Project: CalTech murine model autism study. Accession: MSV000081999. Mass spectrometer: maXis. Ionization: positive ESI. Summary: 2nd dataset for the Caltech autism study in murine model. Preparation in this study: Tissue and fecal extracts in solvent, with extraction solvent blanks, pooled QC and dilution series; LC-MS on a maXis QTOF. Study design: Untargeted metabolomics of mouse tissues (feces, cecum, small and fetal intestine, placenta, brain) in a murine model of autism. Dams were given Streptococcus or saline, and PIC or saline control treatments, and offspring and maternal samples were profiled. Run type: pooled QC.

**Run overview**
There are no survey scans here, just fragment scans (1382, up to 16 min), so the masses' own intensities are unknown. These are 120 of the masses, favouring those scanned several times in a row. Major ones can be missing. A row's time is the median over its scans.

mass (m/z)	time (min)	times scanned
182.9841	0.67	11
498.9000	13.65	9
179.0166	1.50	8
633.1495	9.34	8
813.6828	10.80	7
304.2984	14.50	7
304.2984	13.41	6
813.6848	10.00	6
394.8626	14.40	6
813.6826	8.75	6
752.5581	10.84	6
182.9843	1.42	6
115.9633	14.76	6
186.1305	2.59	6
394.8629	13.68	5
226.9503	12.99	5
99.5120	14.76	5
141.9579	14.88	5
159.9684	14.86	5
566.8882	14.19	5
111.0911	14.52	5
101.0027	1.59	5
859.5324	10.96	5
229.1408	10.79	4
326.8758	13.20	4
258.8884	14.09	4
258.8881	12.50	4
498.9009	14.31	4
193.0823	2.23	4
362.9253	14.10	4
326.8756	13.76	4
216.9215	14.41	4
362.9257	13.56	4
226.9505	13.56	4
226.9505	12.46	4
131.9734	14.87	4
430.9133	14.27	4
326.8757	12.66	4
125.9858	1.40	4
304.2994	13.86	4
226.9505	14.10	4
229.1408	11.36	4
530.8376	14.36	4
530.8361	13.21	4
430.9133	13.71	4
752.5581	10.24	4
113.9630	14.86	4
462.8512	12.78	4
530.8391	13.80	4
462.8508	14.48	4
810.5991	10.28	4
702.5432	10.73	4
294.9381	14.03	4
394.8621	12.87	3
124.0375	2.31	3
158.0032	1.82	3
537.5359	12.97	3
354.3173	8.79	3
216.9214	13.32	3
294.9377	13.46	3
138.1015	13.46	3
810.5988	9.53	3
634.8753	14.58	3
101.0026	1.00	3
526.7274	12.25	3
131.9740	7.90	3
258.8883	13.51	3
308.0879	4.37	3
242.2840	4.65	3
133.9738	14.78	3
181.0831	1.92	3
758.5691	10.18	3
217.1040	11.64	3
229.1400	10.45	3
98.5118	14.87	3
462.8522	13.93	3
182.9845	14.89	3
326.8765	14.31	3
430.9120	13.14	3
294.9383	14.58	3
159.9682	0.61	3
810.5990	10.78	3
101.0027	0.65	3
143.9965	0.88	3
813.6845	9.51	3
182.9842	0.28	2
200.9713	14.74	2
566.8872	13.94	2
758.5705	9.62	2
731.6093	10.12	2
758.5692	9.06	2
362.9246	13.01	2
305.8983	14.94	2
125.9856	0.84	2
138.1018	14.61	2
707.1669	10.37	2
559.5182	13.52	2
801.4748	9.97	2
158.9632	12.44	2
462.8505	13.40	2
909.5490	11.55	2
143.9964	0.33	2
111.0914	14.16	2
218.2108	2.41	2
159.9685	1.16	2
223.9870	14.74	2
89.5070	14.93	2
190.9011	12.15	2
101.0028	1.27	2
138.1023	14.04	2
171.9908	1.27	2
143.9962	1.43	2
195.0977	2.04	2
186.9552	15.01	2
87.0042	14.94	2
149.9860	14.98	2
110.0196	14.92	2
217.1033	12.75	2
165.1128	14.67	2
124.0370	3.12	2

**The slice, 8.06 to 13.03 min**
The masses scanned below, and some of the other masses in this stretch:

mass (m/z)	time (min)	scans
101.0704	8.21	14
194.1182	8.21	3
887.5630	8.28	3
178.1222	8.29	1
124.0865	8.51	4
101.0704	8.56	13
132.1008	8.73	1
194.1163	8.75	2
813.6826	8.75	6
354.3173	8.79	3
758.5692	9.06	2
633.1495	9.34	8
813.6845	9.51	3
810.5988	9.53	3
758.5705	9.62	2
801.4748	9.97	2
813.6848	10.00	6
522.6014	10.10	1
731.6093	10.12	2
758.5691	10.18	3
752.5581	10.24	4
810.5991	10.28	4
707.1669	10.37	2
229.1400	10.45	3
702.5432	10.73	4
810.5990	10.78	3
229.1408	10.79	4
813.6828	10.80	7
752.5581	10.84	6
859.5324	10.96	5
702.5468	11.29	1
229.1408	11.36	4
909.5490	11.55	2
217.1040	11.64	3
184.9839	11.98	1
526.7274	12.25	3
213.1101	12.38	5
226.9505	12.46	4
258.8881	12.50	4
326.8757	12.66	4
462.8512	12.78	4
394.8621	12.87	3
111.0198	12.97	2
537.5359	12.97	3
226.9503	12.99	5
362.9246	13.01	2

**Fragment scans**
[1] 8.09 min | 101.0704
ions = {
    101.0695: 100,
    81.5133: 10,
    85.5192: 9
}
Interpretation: Best ion formula, uncertain: C4H9N2O+. A better scan would help confirm this.

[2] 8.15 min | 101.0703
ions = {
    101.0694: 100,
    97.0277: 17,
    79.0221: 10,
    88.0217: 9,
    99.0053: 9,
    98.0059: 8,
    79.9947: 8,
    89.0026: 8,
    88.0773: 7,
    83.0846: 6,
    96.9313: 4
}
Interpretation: Best ion formula, uncertain: C4H9N2O+.

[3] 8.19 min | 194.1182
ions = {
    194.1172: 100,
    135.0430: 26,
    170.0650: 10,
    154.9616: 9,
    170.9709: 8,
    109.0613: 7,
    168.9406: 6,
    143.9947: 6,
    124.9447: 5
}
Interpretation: Best ion formula, uncertain: C11H16NO2+.

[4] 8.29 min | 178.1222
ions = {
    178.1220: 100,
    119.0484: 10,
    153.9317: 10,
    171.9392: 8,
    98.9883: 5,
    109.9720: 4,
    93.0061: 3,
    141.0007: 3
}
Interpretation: Best ion formula, uncertain: C11H16NO+.

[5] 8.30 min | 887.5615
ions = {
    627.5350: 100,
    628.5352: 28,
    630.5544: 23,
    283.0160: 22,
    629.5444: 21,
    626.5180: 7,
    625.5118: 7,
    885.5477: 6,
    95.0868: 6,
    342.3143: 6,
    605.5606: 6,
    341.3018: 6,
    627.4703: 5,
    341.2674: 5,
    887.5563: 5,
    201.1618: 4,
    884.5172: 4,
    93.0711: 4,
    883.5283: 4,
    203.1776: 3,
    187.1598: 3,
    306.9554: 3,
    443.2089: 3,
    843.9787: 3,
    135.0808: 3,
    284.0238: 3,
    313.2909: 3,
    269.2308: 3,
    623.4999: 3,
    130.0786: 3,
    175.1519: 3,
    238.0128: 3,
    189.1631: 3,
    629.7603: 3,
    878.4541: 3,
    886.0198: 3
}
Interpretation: Probably PI 38:4, C47H83O13P, as [M+H]+. Confidence 0.83.
Fragment ions: 887.5563: C47H84O13P+ (precursor); 627.5350: C41H71O4+; 341.3018: C21H41O3+; 341.2674: C20H37O4+; 283.0160: C15H8O4P+; 201.1618: C15H21+

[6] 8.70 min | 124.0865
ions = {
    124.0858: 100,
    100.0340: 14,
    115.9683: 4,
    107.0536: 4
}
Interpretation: Best ion formula, uncertain: C6H10N3+. A better scan would help confirm this.

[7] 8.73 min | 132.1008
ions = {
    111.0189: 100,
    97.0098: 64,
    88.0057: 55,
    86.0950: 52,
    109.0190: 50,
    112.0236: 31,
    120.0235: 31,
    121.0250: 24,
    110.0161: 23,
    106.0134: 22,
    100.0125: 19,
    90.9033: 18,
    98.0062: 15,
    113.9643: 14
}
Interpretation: The ion is C6H14NO2+. Some main peaks are unassigned, so the spectrum may be mixed.

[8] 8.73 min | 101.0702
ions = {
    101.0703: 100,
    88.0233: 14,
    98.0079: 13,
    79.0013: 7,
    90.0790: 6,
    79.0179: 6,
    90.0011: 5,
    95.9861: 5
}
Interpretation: The ion is C4H9N2O+. A better scan would help confirm this.

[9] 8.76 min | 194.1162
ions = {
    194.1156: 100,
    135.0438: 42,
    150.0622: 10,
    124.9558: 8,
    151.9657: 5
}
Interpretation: Best ion formula, uncertain: C11H16NO2+. Confidence 0.52.
Fragment ions: 194.1156: C11H16NO2+ (precursor); 135.0438: C8H7O2+ loss of C3H9N

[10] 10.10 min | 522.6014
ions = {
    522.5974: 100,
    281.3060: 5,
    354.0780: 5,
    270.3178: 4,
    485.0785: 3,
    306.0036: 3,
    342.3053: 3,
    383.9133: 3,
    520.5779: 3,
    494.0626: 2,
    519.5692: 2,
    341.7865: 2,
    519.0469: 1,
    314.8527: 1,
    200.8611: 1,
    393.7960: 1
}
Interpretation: Best ion formula, uncertain: C36H76N+. A better scan would help confirm this.

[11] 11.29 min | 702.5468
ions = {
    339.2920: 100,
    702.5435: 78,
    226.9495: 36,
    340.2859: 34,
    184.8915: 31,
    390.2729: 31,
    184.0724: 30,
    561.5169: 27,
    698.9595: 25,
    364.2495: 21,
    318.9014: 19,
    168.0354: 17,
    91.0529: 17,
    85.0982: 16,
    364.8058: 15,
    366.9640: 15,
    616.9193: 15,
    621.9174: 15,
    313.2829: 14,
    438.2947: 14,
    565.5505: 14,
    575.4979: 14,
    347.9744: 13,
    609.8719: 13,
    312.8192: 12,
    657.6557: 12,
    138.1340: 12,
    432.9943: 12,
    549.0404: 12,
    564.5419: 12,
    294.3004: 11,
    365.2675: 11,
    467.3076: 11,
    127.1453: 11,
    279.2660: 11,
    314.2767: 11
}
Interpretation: Best ion formula, uncertain: C39H77NO7P+. A better scan would help confirm this.

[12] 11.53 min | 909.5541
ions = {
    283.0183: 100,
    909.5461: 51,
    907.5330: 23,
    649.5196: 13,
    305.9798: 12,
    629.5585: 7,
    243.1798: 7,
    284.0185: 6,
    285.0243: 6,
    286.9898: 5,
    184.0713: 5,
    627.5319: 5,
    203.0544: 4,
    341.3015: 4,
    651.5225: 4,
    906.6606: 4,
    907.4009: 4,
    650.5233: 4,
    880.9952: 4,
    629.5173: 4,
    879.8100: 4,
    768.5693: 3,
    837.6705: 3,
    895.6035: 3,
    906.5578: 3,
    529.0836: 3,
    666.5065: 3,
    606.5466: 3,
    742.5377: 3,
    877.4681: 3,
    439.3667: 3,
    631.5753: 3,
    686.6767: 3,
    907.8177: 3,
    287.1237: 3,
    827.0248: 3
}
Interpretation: Tentatively the lipid PI 38:4 (C47H83O13P, [M+Na]+). A better scan would help confirm this. Confidence 0.69.
Fragment ions: 909.5461: C47H83NaO13P+ (precursor); 341.3015: C21H41O3+; 283.0183: C6H13NaO9P+; 203.0544: C8H11O6+

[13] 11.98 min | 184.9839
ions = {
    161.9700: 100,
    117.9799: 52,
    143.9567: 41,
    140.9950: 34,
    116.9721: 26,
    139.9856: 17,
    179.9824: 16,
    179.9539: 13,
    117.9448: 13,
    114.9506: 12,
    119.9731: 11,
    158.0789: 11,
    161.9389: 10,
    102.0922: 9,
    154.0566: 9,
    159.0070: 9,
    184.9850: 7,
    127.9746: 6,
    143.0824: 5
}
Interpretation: Likely inorganic or metal-containing ion. Confidence 0.80.

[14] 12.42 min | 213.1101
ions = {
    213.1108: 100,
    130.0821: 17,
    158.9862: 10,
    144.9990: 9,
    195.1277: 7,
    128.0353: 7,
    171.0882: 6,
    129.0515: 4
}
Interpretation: Best ion formula, uncertain: C10H14N4Na+. A better scan would help confirm this.

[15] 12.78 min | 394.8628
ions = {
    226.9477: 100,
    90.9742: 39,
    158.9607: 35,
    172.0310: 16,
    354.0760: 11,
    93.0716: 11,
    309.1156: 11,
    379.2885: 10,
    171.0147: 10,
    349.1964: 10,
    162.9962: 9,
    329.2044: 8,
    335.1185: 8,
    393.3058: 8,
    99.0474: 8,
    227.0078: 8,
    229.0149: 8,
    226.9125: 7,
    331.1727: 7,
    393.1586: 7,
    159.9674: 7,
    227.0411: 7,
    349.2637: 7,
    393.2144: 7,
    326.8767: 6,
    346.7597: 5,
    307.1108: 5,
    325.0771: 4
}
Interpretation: Likely inorganic or metal-containing ion. A better scan would help confirm this. Confidence 0.58.

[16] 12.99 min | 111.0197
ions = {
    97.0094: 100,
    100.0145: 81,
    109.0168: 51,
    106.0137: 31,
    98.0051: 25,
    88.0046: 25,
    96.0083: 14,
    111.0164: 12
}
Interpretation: Best ion formula, uncertain: C2H8O3P+. A better scan would help confirm this.

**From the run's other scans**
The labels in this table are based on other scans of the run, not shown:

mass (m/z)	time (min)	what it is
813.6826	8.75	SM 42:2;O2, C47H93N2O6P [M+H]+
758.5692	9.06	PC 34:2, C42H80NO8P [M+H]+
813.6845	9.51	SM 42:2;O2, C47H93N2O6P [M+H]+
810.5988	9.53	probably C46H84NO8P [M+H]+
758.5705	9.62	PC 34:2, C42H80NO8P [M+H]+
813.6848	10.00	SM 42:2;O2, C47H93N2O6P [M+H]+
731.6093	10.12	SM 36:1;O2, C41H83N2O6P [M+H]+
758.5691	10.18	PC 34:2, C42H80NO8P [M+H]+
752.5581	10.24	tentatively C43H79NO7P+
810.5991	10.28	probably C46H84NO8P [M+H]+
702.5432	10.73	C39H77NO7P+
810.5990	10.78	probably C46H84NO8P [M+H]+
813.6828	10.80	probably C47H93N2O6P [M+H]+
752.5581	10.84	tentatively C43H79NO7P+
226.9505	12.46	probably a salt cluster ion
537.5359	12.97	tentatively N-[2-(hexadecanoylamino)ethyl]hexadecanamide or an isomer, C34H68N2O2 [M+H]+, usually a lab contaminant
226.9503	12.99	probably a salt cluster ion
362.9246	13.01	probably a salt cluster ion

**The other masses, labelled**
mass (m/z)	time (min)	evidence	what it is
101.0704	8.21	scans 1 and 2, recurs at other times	tentatively C4H9N2O+ (perhaps background, or a peak's tail)
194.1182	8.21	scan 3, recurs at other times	tentatively C11H16NO2+ (perhaps background, or a peak's tail)
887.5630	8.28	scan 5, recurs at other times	likely PI 38:4, C47H83O13P [M+H]+ (perhaps background, or a peak's tail)
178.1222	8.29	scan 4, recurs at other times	tentatively C11H16NO+ (perhaps background, or a peak's tail)
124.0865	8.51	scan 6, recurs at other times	tentatively C6H10N3+ (perhaps background, or a peak's tail)
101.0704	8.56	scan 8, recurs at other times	probably C4H9N2O+ (perhaps background, or a peak's tail)
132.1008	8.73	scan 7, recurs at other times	probably C6H14NO2+ (the spectrum may be mixed) (perhaps background, or a peak's tail)
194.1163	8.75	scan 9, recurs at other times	tentatively C11H16NO2+ (perhaps background, or a peak's tail)
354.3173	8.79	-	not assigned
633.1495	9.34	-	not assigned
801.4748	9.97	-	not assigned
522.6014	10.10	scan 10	tentatively C36H76N+
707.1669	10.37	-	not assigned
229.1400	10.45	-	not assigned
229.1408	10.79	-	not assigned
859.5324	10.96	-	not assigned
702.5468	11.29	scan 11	tentatively C39H77NO7P+
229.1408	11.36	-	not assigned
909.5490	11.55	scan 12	tentatively PI 38:4, C47H83O13P [M+Na]+
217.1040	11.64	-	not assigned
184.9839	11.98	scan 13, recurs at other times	probably an inorganic or metal-containing ion (perhaps background, or a peak's tail)
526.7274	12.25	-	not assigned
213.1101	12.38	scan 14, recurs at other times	tentatively C10H14N4Na+ (perhaps background, or a peak's tail)
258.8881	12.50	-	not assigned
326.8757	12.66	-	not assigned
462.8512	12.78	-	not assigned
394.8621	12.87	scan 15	probably an inorganic or metal-containing ion
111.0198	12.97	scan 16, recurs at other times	tentatively C2H8O3P+ (perhaps background, or a peak's tail)